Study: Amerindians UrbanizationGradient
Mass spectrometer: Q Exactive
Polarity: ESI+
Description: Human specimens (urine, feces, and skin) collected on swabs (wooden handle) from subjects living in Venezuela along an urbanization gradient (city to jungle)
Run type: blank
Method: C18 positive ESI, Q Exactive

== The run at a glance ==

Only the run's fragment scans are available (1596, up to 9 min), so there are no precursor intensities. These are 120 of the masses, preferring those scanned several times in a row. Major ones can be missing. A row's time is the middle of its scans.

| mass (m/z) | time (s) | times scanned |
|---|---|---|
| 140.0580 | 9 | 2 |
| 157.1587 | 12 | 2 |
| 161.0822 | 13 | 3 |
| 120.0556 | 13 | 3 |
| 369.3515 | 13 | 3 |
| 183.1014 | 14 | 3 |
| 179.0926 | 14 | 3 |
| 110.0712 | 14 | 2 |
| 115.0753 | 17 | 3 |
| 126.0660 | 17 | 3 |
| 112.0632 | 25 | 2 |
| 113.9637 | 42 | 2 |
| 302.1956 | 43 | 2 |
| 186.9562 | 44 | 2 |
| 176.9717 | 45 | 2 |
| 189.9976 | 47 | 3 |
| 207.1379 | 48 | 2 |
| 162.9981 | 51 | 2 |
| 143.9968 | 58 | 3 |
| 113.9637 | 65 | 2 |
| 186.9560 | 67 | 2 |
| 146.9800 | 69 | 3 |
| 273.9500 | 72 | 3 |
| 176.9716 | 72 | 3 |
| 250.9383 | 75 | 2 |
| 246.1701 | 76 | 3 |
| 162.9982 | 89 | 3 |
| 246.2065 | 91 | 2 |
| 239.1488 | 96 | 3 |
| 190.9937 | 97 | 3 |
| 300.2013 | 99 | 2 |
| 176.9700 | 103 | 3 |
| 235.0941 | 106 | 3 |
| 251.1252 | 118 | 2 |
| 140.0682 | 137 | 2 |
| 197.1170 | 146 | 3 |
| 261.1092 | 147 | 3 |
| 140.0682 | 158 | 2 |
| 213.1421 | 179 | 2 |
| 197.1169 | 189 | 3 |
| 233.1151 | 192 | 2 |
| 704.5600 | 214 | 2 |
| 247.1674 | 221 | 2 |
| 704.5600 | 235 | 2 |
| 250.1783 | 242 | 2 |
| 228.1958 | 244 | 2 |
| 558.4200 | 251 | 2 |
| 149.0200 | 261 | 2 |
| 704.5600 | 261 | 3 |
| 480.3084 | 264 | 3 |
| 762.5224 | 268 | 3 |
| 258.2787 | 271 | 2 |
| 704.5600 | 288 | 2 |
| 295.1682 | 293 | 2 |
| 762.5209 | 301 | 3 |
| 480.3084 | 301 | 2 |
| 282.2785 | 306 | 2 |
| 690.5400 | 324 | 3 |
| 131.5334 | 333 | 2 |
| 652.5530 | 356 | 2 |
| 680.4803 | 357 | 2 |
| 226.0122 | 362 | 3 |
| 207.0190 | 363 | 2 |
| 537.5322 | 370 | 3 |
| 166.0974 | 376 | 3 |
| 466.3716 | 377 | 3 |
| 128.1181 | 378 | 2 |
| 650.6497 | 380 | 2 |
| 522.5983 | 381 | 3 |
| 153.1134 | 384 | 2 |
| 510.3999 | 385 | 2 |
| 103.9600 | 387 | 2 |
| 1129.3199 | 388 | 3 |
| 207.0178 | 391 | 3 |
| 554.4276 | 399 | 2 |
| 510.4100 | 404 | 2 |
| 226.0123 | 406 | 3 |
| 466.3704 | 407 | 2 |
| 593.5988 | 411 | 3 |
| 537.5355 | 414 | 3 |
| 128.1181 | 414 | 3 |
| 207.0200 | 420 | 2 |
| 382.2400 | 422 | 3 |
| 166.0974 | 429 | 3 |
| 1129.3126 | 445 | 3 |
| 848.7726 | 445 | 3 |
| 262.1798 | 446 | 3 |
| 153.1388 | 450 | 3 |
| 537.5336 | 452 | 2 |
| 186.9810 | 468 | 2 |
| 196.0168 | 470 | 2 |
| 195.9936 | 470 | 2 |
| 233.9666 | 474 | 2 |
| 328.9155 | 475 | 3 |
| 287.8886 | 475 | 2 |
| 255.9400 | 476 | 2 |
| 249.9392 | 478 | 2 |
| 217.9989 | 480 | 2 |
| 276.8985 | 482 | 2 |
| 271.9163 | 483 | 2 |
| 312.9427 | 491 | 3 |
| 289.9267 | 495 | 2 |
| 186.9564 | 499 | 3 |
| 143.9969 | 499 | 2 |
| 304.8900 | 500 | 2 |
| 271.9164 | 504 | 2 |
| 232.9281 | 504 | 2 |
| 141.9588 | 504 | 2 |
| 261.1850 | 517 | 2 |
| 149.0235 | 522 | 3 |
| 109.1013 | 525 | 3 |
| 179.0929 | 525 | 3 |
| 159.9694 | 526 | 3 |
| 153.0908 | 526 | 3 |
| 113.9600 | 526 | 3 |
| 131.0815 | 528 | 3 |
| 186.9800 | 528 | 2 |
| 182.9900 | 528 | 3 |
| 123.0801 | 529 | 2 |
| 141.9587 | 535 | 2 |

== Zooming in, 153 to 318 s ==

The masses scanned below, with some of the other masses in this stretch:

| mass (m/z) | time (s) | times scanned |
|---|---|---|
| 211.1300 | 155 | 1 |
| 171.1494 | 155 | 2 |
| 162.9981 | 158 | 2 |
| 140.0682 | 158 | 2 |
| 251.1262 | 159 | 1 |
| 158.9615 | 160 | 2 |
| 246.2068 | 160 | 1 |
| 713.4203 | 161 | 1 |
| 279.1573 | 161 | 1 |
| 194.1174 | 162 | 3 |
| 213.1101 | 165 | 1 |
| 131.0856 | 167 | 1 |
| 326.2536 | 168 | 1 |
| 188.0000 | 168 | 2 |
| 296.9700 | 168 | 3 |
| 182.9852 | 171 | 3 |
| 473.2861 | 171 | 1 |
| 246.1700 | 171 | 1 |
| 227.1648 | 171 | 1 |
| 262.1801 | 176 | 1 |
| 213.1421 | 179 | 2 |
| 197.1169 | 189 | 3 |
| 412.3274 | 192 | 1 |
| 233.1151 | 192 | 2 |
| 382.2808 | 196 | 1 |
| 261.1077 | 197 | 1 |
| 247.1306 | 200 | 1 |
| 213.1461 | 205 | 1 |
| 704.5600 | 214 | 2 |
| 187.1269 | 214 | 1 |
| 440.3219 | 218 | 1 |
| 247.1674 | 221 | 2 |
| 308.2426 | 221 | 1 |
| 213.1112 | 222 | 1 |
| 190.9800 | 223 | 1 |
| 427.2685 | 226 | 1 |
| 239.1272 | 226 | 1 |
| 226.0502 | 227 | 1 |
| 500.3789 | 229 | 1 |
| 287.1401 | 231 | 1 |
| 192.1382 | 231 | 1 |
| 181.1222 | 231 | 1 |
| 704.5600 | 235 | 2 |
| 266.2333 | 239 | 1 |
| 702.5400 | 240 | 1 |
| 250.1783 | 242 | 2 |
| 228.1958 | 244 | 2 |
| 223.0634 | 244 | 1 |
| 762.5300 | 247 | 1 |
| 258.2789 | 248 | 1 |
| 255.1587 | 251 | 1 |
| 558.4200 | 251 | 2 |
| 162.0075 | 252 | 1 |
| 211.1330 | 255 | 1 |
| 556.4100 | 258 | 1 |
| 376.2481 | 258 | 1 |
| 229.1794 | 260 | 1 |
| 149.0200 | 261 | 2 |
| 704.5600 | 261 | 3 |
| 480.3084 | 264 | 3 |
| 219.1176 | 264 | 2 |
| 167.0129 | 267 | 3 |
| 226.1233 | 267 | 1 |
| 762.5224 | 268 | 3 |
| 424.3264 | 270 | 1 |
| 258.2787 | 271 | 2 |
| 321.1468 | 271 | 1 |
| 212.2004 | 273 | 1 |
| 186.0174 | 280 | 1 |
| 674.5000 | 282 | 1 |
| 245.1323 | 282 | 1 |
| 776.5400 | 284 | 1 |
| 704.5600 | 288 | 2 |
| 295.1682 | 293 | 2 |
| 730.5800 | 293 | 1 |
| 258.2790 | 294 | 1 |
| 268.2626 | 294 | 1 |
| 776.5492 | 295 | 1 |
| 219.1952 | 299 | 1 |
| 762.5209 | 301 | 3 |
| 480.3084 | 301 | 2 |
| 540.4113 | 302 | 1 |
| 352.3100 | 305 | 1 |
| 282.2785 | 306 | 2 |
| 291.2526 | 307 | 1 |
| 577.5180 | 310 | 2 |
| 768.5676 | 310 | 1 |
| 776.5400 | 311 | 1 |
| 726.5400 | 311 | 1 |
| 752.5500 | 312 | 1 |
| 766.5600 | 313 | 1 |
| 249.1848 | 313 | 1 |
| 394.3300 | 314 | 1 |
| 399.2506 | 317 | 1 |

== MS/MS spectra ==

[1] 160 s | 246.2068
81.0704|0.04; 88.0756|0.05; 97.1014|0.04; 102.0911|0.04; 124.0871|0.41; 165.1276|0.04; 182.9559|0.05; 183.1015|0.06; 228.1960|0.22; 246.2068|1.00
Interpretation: Ion formula probably C13H28NO3+.

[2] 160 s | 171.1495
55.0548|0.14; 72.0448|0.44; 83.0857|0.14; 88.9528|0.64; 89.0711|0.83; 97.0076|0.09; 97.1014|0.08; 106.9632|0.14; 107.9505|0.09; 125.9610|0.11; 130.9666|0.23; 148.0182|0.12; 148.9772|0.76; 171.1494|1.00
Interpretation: Ion C9H19N2O+, likely [M+H]+ of C9H18N2O; structure open.

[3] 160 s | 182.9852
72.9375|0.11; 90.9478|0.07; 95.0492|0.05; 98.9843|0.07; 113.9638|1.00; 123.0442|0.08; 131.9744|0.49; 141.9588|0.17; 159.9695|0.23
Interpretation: Likely inorganic or metal-containing ion.

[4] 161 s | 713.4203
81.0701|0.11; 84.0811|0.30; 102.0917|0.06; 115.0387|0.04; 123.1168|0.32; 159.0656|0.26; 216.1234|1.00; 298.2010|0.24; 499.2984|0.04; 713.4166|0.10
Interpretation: Ion formula probably C36H61N2O12+.
Peaks:
81.0701 C6H9+
84.0811 C5H10N+
102.0917 C5H12NO+
115.0387 C5H7O3+
123.1168 C9H15+
159.0656 C7H11O4+
216.1234 C10H18NO4+
298.2010 C16H28NO4+
713.4166 precursor

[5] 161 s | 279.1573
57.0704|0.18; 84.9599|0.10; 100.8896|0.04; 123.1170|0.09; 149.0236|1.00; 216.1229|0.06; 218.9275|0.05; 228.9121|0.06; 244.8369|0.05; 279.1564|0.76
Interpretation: By mass alone: 123.1170 C9H15+, 57.0704 C4H9+. Formula candidates: C16H23O4+, score 0.08.

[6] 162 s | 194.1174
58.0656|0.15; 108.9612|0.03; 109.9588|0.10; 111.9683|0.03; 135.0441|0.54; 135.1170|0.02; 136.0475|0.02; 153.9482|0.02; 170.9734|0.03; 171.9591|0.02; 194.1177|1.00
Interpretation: Tentatively (4-carboxyphenyl)methyl-trimethylazanium, C[N+](C)(C)Cc1ccc(C(=O)O)cc1 (C11H16NO2, [M]+).
Peaks:
58.0656 C3H8N+
135.0441 C8H7O2+ loss of C3H9N
135.1170 C10H15+ loss of CHNO2
194.1177 precursor
Candidates for C11H16NO2 [M]+, with the chance of each:
(4-carboxyphenyl)methyl-trimethylazanium, C[N+](C)(C)Cc1ccc(C(=O)O)cc1 (54%)
(3-carboxyphenyl)methyl-trimethylazanium, C[N+](C)(C)Cc1cccc(C(=O)O)c1 (6%)
other (40%)

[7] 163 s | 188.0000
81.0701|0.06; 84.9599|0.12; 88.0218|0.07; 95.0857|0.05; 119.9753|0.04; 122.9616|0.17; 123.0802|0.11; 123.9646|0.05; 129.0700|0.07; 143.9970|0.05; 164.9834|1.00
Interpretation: Likely inorganic or metal-containing ion. A better scan would help confirm this.

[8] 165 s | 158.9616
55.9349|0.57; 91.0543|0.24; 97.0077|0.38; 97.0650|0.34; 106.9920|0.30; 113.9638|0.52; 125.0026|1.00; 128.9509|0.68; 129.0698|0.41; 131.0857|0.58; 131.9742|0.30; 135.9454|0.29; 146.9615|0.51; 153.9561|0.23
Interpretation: Likely salt cluster ion.

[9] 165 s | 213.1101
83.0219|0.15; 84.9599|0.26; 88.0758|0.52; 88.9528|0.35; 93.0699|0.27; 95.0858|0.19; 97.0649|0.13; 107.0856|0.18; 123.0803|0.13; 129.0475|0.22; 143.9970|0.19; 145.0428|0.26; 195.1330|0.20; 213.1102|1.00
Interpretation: Ion formula probably C9H18NaO4+. The call may need more than this one scan.

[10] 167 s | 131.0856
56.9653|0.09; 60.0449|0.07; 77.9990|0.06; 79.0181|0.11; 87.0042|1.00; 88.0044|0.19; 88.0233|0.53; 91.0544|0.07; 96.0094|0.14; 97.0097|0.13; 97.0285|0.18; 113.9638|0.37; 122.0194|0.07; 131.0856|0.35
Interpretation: Ion formula probably C10H11+. A better scan would help confirm this. Some main peaks are unassigned, so the spectrum may be mixed.

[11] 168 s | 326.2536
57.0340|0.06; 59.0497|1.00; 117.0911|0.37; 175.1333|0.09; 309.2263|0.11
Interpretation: Likely PPG (5), CC(O)COC(C)COC(C)COC(C)COC(C)CO (C15H32O6, [M+NH4]+). Likely class: Organooxygen compounds.
Peaks:
57.0340 C3H5O+
59.0497 C3H7O+
117.0911 C6H13O2+
175.1333 C9H19O3+
309.2263 C15H33O6+ loss of NH3
Candidates for C15H32O6 [M+NH4]+, with the chance of each:
PPG (5), CC(O)COC(C)COC(C)COC(C)COC(C)CO (71%)
OCCCOCCCOCCCOCCCOCCCO (9%)
CC(O)COCC(C)OC(C)COCC(C)OC(C)CO (3%)
other (17%)

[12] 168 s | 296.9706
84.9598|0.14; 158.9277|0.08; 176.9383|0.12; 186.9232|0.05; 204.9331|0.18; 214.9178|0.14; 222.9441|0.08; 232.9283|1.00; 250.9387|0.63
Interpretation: Likely inorganic or metal-containing ion.

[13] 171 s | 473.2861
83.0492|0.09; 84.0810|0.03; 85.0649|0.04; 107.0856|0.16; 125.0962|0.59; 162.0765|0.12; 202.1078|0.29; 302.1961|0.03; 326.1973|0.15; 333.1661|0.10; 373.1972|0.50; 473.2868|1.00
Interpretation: By mass alone: 107.0856 C8H11+. Formula candidates: C23H41N2O8+, score 0.23.

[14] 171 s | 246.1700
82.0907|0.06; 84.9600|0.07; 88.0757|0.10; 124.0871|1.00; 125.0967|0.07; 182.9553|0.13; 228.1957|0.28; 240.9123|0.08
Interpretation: Ion formula probably C12H24NO4+. A better scan would help confirm this.

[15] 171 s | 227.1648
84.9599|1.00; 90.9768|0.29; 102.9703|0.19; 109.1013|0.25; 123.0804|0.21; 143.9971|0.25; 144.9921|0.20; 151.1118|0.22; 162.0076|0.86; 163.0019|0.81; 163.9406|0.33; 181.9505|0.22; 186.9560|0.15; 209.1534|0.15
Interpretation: Composition C13H23O3+; not identified further. This ion alone may not settle the call. Some main peaks are unassigned, so the spectrum may be mixed.

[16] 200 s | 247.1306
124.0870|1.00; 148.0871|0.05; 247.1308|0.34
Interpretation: Composition C13H20NaO3+; not identified further. This ion alone may not settle the call.

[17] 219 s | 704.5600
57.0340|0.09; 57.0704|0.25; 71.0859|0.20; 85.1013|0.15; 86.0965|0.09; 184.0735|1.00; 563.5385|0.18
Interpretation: Ion formula probably C39H79NO7P+. Likely class: Glycerophospholipids.
Peaks:
57.0340 C3H5O+
57.0704 C4H9+
71.0859 C5H11+
85.1013 C6H13+
86.0965 C5H12N+
184.0735 C5H15NO4P+
563.5385 C37H71O3+

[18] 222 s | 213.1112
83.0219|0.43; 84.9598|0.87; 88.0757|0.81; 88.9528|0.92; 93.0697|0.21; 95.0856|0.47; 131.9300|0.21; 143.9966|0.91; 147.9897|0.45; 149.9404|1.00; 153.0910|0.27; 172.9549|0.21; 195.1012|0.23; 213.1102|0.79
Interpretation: Losses from the precursor: H2O to 195.1012, C2H4O2 to 153.0910. By mass alone: 95.0856 C7H11+, 93.0697 C7H9+, 88.0757 C4H10NO+.

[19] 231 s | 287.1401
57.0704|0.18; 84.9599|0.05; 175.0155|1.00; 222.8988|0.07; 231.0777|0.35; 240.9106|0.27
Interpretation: Ion C14H24O4P+, likely [M+H]+ of C14H23O4P; structure open.
Peaks:
57.0704 C4H9+
175.0155 C6H8O4P+
231.0777 C10H16O4P+ loss of C4H8

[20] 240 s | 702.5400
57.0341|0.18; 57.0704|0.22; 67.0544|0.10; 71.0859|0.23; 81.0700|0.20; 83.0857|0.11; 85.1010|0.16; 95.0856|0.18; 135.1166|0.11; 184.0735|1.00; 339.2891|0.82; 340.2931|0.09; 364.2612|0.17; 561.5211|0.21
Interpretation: Ion formula probably C39H77NO7P+. Likely class: Glycerophospholipids.
Peaks:
57.0341 C3H5O+
57.0704 C4H9+
67.0544 C5H7+
71.0859 C5H11+
81.0700 C6H9+
83.0857 C6H11+
85.1010 C6H13+
95.0856 C7H11+
135.1166 C10H15+
184.0735 C5H15NO4P+
339.2891 C21H39O3+
364.2612 C18H39NO4P+
561.5211 C37H69O3+

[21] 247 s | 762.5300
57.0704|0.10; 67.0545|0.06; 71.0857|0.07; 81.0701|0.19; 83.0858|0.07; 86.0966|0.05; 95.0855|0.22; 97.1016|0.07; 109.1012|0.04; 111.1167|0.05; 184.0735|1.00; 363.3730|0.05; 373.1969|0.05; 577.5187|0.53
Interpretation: [M+H]+ of PS 34:1, C40H76NO10P (rule-based lipid annotation).
Peaks:
57.0704 C4H9+
67.0545 C5H7+
71.0857 C5H11+
81.0701 C6H9+
83.0858 C6H11+
95.0855 C7H11+
97.1016 C7H13+
109.1012 C8H13+
111.1167 C8H15+
577.5187 C37H69O4+

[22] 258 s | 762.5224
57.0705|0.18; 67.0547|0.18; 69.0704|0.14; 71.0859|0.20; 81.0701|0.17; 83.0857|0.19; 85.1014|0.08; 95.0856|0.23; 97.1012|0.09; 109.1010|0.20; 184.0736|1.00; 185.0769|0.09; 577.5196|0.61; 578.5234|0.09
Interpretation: Probably PS 34:1, C40H76NO10P, as [M+H]+.
Peaks:
57.0705 C4H9+
67.0547 C5H7+
69.0704 C5H9+
71.0859 C5H11+
81.0701 C6H9+
83.0857 C6H11+
85.1014 C6H13+
95.0856 C7H11+
97.1012 C7H13+
109.1010 C8H13+
184.0736 C5H15NO4P+
577.5196 C37H69O4+

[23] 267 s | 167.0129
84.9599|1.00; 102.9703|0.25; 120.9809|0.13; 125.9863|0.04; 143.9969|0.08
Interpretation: Likely inorganic or metal-containing ion.

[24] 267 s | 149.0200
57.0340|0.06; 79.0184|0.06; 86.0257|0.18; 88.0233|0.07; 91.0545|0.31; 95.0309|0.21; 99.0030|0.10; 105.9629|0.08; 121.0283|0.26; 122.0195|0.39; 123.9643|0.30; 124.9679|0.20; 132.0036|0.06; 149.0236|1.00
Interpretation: By mass alone: 79.0184 C5H3O+, 57.0340 C3H5O+.

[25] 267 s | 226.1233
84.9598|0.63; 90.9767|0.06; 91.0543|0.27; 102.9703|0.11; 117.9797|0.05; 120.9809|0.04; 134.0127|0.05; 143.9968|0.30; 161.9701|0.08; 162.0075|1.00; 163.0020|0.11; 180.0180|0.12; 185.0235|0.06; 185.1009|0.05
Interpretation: Ion formula probably C15H16NO+. Some main peaks are unassigned, so the spectrum may be mixed.

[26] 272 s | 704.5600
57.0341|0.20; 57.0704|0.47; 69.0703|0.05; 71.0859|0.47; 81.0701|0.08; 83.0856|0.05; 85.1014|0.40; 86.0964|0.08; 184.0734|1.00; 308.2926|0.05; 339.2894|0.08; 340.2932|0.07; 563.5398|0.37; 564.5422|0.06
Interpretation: Ion formula probably C39H79NO7P+. Likely class: Glycerophospholipids.
Peaks:
57.0341 C3H5O+
57.0704 C4H9+
69.0703 C5H9+
71.0859 C5H11+
81.0701 C6H9+
83.0856 C6H11+
85.1014 C6H13+
86.0964 C5H12N+
184.0734 C5H15NO4P+
339.2894 C21H39O3+
563.5398 C37H71O3+

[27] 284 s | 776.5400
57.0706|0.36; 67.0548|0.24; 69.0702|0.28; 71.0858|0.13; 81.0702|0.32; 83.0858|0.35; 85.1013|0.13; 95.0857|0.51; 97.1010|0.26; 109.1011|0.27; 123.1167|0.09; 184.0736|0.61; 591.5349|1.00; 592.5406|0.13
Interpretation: PS 35:1, C41H78NO10P, [M+H]+; phosphatidylserine by its class-specific fragments. Sum composition; the individual chains are not resolved.
Peaks:
57.0706 C4H9+
67.0548 C5H7+
69.0702 C5H9+
71.0858 C5H11+
81.0702 C6H9+
83.0858 C6H11+
85.1013 C6H13+
95.0857 C7H11+
97.1010 C7H13+
109.1011 C8H13+
123.1167 C9H15+
591.5349 C38H71O4+

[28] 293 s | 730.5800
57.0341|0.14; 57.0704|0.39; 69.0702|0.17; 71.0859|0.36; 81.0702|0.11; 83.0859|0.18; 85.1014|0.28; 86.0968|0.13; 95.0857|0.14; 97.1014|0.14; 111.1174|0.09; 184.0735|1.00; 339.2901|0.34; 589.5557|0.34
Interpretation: Composition C41H81NO7P+; not identified further. Likely class: Glycerophospholipids.
Peaks:
57.0341 C3H5O+
57.0704 C4H9+
69.0702 C5H9+
71.0859 C5H11+
81.0702 C6H9+
83.0859 C6H11+
85.1014 C6H13+
86.0968 C5H12N+
95.0857 C7H11+
97.1014 C7H13+
111.1174 C8H15+
184.0735 C5H15NO4P+
339.2901 C21H39O3+
589.5557 C39H73O3+

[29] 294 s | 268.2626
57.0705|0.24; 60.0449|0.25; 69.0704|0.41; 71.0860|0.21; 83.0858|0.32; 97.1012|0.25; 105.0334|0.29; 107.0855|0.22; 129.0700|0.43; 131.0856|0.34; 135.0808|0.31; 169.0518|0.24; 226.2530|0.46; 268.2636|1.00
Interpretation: Ion C17H34NO+, likely [M+H]+ of C17H33NO; structure open.
Peaks:
57.0705 C4H9+
60.0449 C2H6NO+
69.0704 C5H9+
71.0860 C5H11+
83.0858 C6H11+
97.1012 C7H13+
107.0855 C8H11+
226.2530 C15H32N+ loss of C2H2O
268.2636 precursor
Candidates for C17H33NO [M+H]+, with the chance of each:
N-[(E)-pentadec-2-enyl]acetamide, CCCCCCCCCCCCC=CCNC(C)=O (28%)
other (72%)

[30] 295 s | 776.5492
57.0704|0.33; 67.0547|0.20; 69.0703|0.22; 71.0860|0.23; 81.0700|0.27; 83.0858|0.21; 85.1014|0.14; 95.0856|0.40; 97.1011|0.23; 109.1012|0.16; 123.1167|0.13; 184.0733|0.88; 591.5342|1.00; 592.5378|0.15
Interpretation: Ion C41H79NO10P+, likely [M+H]+ of C41H78NO10P; structure open. Likely class: Glycerophospholipids.
Peaks:
57.0704 C4H9+
67.0547 C5H7+
69.0703 C5H9+
71.0860 C5H11+
81.0700 C6H9+
83.0858 C6H11+
85.1014 C6H13+
95.0856 C7H11+
97.1011 C7H13+
109.1012 C8H13+
123.1167 C9H15+
184.0733 C5H15NO4P+
591.5342 C38H71O4+

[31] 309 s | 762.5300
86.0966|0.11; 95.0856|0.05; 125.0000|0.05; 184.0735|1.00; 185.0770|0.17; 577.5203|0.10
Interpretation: Ion C40H77NO10P+, likely [M+H]+ of C40H76NO10P; structure open. Likely class: Glycerophospholipids.
Peaks:
86.0966 C5H12N+
95.0856 C7H11+
125.0000 C2H6O4P+
184.0735 C5H15NO4P+
577.5203 C37H69O4+

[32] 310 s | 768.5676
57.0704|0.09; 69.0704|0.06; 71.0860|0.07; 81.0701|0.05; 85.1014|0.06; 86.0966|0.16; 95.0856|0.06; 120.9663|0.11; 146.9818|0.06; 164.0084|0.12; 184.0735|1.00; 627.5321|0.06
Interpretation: By mass alone: 95.0856 C7H11+, 86.0966 C5H12N+, 85.1014 C6H13+, 81.0701 C6H9+, 71.0860 C5H11+, 69.0704 C5H9+, 57.0704 C4H9+.

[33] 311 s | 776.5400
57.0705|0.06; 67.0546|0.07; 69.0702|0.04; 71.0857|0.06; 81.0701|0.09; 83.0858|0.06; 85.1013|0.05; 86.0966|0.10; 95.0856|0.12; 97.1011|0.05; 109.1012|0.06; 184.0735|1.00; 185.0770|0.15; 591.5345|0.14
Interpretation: Ion C41H79NO10P+, likely [M+H]+ of C41H78NO10P; structure open. Likely class: Glycerophospholipids.
Peaks:
57.0705 C4H9+
67.0546 C5H7+
69.0702 C5H9+
71.0857 C5H11+
81.0701 C6H9+
83.0858 C6H11+
85.1013 C6H13+
86.0966 C5H12N+
95.0856 C7H11+
97.1011 C7H13+
109.1012 C8H13+
184.0735 C5H15NO4P+
591.5345 C38H71O4+

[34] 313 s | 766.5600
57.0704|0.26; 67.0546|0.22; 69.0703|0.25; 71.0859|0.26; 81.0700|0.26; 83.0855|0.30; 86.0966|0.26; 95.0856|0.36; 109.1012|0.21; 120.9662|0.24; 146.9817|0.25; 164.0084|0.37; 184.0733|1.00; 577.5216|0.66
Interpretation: Composition C40H81NO10P+; not identified further. Likely class: Glycerophospholipids. A better scan would help confirm this.
Peaks:
57.0704 C4H9+
67.0546 C5H7+
69.0703 C5H9+
71.0859 C5H11+
81.0700 C6H9+
83.0855 C6H11+
95.0856 C7H11+
109.1012 C8H13+
184.0733 C5H15NO4P+
577.5216 C37H69O4+

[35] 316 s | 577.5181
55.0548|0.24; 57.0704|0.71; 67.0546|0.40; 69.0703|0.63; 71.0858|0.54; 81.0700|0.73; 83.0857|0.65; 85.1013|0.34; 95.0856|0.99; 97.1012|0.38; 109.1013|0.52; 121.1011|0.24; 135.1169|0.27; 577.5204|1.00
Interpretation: Composition C37H69O4+; not identified further. Likely class: Glycerolipids.
Peaks:
55.0548 C4H7+
57.0704 C4H9+
67.0546 C5H7+
69.0703 C5H9+
71.0858 C5H11+
81.0700 C6H9+
83.0857 C6H11+
85.1013 C6H13+
95.0856 C7H11+
97.1012 C7H13+
109.1013 C8H13+
121.1011 C9H13+
135.1169 C10H15+
577.5204 precursor

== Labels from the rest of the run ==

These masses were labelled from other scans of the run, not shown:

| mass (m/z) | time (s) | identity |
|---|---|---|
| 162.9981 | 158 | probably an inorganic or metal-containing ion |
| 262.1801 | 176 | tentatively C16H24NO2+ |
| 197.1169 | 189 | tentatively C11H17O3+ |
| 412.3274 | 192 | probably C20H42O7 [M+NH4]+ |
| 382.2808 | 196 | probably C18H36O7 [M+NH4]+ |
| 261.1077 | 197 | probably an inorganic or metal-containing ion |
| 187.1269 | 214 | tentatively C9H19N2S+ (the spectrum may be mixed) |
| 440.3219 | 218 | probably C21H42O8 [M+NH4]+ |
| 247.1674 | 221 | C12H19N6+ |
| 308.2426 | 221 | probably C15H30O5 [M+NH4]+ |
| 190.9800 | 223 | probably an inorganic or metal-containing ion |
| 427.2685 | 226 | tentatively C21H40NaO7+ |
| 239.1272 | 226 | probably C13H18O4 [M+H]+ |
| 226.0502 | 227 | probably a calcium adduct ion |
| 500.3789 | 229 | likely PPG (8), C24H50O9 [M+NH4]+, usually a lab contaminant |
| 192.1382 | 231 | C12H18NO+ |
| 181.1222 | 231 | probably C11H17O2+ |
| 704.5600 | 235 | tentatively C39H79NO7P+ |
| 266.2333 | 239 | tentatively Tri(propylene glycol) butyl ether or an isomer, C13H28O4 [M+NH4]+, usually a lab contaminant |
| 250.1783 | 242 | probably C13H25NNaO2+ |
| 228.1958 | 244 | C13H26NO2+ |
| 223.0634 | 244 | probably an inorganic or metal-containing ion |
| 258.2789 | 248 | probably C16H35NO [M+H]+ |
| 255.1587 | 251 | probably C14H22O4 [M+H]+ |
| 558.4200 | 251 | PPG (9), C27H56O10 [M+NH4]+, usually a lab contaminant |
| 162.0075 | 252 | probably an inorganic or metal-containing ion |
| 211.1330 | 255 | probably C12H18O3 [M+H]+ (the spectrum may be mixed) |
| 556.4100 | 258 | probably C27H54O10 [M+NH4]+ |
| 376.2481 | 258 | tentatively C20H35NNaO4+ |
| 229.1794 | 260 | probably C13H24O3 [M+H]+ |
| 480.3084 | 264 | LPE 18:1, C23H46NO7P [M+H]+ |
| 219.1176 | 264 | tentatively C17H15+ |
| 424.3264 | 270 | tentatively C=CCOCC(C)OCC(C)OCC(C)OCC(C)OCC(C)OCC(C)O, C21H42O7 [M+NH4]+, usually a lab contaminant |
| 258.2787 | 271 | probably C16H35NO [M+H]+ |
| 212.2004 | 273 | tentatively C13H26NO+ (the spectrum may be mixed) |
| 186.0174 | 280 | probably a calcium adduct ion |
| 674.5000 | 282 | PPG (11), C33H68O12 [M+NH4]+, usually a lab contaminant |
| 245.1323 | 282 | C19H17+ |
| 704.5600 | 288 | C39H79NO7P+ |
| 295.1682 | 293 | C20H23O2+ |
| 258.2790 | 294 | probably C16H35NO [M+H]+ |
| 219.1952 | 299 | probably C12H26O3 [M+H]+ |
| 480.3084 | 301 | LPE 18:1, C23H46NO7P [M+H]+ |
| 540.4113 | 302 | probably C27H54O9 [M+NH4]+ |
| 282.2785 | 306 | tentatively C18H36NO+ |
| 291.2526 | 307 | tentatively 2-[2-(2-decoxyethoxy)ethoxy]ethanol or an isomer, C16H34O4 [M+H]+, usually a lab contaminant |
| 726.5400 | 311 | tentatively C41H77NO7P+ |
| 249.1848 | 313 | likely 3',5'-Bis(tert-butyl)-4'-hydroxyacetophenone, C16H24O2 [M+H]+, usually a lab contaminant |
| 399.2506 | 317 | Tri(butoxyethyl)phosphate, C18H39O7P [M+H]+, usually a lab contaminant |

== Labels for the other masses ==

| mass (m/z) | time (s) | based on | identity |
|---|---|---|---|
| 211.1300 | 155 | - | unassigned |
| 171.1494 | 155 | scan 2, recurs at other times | probably C9H18N2O [M+H]+ (perhaps background, or a peak's tail) |
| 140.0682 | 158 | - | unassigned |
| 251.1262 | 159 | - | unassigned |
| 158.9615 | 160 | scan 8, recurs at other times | probably a salt cluster ion (perhaps background, or a peak's tail) |
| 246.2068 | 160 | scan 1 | tentatively C13H28NO3+ |
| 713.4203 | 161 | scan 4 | tentatively C36H61N2O12+ |
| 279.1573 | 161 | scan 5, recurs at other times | unassigned (perhaps background, or a peak's tail) |
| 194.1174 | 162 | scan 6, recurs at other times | tentatively (4-carboxyphenyl)methyl-trimethylazanium, C11H16NO2 [M]+, usually a lab contaminant (perhaps background, or a peak's tail) |
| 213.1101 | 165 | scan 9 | tentatively C9H18NaO4+ |
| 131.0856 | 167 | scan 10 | tentatively C10H11+ (the spectrum may be mixed) |
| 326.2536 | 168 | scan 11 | likely PPG (5), C15H32O6 [M+NH4]+, usually a lab contaminant |
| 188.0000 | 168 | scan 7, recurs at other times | probably an inorganic or metal-containing ion (perhaps background, or a peak's tail) |
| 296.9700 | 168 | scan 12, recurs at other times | probably an inorganic or metal-containing ion (perhaps background, or a peak's tail) |
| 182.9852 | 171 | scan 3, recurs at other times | probably an inorganic or metal-containing ion (perhaps background, or a peak's tail) |
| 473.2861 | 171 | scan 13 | unassigned |
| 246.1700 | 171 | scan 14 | tentatively C12H24NO4+ |
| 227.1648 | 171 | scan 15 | probably C13H23O3+ (the spectrum may be mixed) |
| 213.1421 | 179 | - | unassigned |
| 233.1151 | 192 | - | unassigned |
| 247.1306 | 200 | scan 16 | probably C13H20NaO3+ |
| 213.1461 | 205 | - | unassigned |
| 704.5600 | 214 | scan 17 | tentatively C39H79NO7P+ |
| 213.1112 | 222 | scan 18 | unassigned |
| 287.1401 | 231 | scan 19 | probably C14H23O4P [M+H]+ |
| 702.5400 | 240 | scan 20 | tentatively C39H77NO7P+ |
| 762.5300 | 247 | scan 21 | PS 34:1, C40H76NO10P [M+H]+ |
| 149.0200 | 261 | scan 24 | unassigned |
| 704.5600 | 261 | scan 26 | tentatively C39H79NO7P+ |
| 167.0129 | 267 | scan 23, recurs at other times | probably an inorganic or metal-containing ion (perhaps background, or a peak's tail) |
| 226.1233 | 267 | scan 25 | tentatively C15H16NO+ (the spectrum may be mixed) |
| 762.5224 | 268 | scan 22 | likely PS 34:1, C40H76NO10P [M+H]+ |
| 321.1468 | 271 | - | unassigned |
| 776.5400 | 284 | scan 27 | PS 35:1, C41H78NO10P [M+H]+ |
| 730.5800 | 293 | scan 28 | C41H81NO7P+ |
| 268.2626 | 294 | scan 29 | probably C17H33NO [M+H]+ |
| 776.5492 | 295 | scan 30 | probably C41H78NO10P [M+H]+ |
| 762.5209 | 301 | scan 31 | probably C40H76NO10P [M+H]+ |
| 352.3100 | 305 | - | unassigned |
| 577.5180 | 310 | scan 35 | C37H69O4+ |
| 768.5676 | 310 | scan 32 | unassigned |
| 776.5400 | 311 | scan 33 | probably C41H78NO10P [M+H]+ |
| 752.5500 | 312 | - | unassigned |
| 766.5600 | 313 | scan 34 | probably C40H81NO10P+ |
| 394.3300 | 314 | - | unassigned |